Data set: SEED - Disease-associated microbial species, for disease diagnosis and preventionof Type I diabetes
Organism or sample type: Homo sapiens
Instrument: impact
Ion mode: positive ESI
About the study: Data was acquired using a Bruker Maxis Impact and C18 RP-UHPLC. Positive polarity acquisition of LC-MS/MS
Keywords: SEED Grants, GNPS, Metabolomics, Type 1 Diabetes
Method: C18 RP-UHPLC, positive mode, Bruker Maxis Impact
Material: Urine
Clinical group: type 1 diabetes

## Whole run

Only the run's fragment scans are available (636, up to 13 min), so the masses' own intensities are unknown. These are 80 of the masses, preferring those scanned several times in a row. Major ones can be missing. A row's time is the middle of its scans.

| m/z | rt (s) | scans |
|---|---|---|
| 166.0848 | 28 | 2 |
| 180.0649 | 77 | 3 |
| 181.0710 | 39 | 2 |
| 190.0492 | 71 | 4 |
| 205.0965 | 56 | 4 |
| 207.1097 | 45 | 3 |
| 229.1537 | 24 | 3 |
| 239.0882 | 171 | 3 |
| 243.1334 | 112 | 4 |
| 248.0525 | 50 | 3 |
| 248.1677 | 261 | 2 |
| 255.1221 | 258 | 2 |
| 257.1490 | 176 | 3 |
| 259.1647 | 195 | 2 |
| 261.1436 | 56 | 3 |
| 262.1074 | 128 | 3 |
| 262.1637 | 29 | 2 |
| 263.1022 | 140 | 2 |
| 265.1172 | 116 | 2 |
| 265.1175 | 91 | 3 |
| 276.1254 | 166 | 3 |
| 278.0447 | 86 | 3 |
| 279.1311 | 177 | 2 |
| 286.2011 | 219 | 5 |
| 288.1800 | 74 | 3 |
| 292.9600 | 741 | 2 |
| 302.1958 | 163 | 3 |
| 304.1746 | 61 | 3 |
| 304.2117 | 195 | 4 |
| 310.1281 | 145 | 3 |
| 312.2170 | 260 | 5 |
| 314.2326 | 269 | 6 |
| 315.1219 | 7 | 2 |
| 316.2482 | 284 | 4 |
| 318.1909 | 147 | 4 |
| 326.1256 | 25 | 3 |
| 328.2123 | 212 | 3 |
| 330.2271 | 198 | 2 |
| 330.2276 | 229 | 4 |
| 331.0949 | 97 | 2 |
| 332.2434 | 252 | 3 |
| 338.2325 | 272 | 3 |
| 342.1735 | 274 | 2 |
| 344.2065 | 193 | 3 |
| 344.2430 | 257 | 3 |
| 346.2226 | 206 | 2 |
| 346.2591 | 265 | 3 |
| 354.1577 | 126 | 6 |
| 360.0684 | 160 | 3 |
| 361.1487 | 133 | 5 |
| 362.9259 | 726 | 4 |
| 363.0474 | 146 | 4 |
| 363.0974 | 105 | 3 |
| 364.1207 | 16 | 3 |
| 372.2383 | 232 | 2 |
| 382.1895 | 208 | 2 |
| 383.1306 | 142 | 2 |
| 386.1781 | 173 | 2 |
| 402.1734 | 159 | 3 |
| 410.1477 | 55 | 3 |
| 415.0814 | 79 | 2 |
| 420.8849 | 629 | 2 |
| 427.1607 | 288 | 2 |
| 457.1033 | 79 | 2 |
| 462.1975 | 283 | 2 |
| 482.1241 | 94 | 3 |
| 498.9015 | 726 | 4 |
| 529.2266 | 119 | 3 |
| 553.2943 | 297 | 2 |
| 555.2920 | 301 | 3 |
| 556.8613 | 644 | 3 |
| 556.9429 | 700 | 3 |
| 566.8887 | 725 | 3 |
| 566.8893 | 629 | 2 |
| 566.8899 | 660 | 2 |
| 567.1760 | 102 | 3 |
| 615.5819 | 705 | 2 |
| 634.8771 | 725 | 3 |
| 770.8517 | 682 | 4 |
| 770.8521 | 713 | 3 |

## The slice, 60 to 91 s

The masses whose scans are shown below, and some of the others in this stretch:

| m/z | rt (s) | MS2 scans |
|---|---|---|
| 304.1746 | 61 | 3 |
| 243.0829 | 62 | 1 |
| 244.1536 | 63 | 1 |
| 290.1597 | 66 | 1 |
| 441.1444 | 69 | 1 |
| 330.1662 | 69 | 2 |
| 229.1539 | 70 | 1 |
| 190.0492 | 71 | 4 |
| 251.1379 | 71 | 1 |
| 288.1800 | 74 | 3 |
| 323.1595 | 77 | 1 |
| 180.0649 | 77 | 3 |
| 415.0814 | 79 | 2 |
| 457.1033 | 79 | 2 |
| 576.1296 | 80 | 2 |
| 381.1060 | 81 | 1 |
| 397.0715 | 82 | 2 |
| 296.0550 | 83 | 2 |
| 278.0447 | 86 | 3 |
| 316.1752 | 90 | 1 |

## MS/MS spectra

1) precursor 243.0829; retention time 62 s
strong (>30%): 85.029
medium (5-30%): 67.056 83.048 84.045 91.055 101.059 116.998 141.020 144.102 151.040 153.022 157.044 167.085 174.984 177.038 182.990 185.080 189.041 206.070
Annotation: Low-mass fragments fit 91.055 C7H7+, 85.029 C4H5O2+.

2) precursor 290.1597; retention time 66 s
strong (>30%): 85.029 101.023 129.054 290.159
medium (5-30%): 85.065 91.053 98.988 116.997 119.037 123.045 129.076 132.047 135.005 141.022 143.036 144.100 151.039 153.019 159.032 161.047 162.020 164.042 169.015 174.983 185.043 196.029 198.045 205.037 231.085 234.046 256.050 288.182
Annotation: Ion formula C13H24NO6+; adduct and structure open. (p = 0.98). Class: Fatty Acyls.
Annotated peaks: 85.029: C4H5O2+ | 85.065: C5H9O+ | 91.053: C7H7+ | 101.023: C4H5O3+ | 123.045: C7H7O2+ | 129.054: C6H9O3+ | 151.039: C8H7O3+ | 153.019: C7H5O4+ | 231.085: C10H15O6+ | 290.159: C13H24NO6+ (precursor)

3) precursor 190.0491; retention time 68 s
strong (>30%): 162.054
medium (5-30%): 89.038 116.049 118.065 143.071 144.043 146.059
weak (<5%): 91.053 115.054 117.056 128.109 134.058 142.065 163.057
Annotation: Formula C10H7NO3, ion [M+H]+. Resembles Kynurenic acid (O=C(O)c1cc(=O)c2ccccc2[nH]1) but not peak for peak; possibly an isomer. The isomer 1-oxo-1,2-dihydroisoquinoline-3-carboxylic acid (O=C(O)c1cc2ccccc2c(=O)[nH]1) fits about as well. Belongs to Organoheterocyclic compounds > Quinolines and derivatives.
Annotated peaks: 89.038: C7H5+ | 116.049: C8H6N+ | 144.043: C9H6NO+ | 162.054: C9H8NO2+

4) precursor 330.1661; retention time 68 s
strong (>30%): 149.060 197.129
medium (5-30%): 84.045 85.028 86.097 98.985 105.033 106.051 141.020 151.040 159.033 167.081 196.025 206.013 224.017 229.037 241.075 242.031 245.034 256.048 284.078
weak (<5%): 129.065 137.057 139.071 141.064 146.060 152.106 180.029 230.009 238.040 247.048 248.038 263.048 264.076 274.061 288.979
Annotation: Low-mass fragments fit 86.097 C5H12N+, 84.045 C4H6NO+.

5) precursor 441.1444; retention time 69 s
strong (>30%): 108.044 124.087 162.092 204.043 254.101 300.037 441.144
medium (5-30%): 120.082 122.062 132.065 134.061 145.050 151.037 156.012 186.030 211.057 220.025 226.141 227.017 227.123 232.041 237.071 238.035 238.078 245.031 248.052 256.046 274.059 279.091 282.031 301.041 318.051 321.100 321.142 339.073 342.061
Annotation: Tentative composition C18H25N4O7S+. (p = 0.67).
Candidates for C18H24N4O7S [M+H]+, with the chance of each: Cc1cc(C)nc(NS(=O)(=O)c2ccc(NC3OC(CO)C(O)C(O)C3O)cc2)n1 (0.32) | none of these (0.68)
Annotated peaks: 108.044: C6H6NO+ | 122.062: C4H12NOS+ | 124.087: C6H10N3+ | 132.065: C5H10NO3+ | 145.050: C7H5N4+ | 151.037: C6H5N3O2+• | 156.012: C6H6NO2S+ | 162.092: C10H12NO+ | 227.123: C7H19N2O6+ | 238.035: C10H8NO6+ | 279.091: C12H15N4O2S+ | 282.031: C11H10N2O5S+• | 318.051: C11H14N2O7S+• | 321.142: C16H21N2O5+ | 339.073: C13H15N4O5S+ | 441.144: C18H25N4O7S+ (precursor)

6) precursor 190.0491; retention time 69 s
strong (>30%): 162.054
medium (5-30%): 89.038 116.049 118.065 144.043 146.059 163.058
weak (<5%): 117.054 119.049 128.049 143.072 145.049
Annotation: Level 3: C10H7NO3 | [M+H]+ | Kynurenic acid or isomer | O=C(O)c1cc(=O)c2ccccc2[nH]1 The spectrum does not separate it from 1-oxo-1,2-dihydroisoquinoline-3-carboxylic acid (O=C(O)c1cc2ccccc2c(=O)[nH]1). (Quinolines and derivatives).
Annotated peaks: 89.038: C7H5+ | 116.049: C8H6N+ | 144.043: C9H6NO+ | 162.054: C9H8NO2+

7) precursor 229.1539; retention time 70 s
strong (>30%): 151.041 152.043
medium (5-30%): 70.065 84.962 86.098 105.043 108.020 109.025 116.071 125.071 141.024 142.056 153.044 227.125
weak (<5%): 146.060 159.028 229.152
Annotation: Ion formula C11H21N2O3+; adduct and structure open. A better scan would help confirm this. Much of the strong signal is not assigned to this ion.

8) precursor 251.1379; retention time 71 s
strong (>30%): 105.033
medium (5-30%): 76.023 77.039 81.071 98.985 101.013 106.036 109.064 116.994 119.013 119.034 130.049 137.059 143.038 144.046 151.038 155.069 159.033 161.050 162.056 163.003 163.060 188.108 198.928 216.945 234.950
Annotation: Ion C13H19N2O3+, likely [M+H]+ of C13H18N2O3; structure open. (p = 0.74).
Candidates for C13H18N2O3 [M+H]+, with the chance of each: 2-amino-6-(phenylformamido)hexanoic acid, NC(CCCCNC(=O)c1ccccc1)C(=O)O (0.10) | 6-amino-2-benzamidohexanoic acid, NCCCCC(NC(=O)c1ccccc1)C(=O)O (0.07) | N-[6-(hydroxyamino)-6-oxohexyl]benzamide, O=C(CCCCCNC(=O)c1ccccc1)NO (0.04) | none of these (0.79)
Annotated peaks: 77.039: C6H5+ | 105.033: C7H5O+ | 109.064: C7H9O+ | 130.049: C5H8NO3+ | 137.059: C8H9O2+ | 151.038: C8H7O3+

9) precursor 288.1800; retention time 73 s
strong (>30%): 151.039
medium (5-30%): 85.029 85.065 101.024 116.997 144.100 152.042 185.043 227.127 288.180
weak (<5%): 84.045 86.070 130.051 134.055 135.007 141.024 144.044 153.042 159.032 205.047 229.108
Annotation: Low-mass fragments fit 101.024 C4H5O3+, 85.065 C5H9O+, 85.029 C4H5O2+.

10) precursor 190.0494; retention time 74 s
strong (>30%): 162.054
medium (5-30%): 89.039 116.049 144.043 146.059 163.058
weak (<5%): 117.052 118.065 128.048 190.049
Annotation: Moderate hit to Kynurenic acid, c1ccc2c(=O)cc(C(=O)O)[nH]c2c1; C10H7NO3 as [M+H]+. The formula is firmer than the structure. Alternative with the same formula: 1-oxo-1,2-dihydroisoquinoline-3-carboxylic acid (O=C(O)c1cc2ccccc2c(=O)[nH]1).
Annotated peaks: 89.039: C7H5+ | 116.049: C8H6N+ | 144.043: C9H6NO+ | 162.054: C9H8NO2+ | 190.049: C10H8NO3+ (precursor)

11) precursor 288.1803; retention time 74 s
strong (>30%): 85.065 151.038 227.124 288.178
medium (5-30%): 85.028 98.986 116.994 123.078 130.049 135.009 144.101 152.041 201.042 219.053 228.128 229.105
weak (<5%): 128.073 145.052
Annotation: Low-mass fragments fit 85.065 C5H9O+, 85.028 C4H5O2+.

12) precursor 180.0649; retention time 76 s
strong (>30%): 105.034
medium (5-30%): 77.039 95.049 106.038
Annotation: Ion formula C9H10NO3+; adduct and structure open. (p = 1.00). Class: Benzene and substituted derivatives.
Annotated peaks: 77.039: C6H5+ | 95.049: C6H7O+ | 105.034: C7H5O+

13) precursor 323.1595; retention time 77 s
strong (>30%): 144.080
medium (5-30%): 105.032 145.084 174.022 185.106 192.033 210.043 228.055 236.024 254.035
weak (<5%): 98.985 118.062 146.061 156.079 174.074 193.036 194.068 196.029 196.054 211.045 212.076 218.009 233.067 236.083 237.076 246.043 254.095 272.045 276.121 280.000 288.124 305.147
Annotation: Tentative composition C16H23N2O5+. (p = 0.55).
Annotated peaks: 105.032: C7H5O+ | 144.080: C10H10N+ | 156.079: C11H10N+ | 185.106: C12H13N2+ | 276.121: C15H18NO4+ | 305.147: C16H21N2O4+

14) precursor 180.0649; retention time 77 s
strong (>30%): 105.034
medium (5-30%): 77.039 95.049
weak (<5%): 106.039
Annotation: Ion formula C9H10NO3+; adduct and structure open. (p = 1.00). Class: Benzene and substituted derivatives.
Annotated peaks: 77.039: C6H5+ | 95.049: C6H7O+ | 105.034: C7H5O+

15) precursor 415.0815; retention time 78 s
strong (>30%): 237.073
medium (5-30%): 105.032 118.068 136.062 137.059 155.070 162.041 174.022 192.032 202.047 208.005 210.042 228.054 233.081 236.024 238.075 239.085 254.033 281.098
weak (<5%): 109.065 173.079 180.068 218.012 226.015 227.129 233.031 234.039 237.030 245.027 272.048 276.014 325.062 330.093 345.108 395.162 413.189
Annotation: Unassigned.

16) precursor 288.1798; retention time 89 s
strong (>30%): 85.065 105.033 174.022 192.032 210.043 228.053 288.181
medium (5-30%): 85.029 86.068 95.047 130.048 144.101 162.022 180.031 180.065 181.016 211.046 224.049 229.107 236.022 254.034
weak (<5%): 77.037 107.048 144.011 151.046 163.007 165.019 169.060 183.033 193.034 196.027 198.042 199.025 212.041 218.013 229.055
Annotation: Tentative composition C14H26NO5+. This spectrum alone may not be enough to confirm it. Much of the strong signal is not assigned to this ion.

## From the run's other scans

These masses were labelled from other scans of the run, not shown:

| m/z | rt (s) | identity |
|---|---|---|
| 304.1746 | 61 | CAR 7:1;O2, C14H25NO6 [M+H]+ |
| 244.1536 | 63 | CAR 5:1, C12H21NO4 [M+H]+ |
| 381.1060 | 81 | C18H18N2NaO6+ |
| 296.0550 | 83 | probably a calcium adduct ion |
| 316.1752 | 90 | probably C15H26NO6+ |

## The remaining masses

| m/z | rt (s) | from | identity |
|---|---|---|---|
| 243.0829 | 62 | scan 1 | unlabelled |
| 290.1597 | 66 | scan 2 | C13H24NO6+ |
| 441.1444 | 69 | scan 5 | tentatively C18H25N4O7S+ |
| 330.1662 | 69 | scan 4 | unlabelled |
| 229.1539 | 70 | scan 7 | probably C11H21N2O3+ (the spectrum may be mixed) |
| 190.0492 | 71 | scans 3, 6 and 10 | tentatively Kynurenic acid or an isomer, C10H7NO3 [M+H]+ |
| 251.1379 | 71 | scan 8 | probably C13H18N2O3 [M+H]+ |
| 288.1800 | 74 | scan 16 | tentatively C14H26NO5+ (the spectrum may be mixed) |
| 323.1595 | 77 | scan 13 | tentatively C16H23N2O5+ |
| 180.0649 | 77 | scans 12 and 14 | C9H10NO3+ |
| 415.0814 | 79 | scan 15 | unlabelled |
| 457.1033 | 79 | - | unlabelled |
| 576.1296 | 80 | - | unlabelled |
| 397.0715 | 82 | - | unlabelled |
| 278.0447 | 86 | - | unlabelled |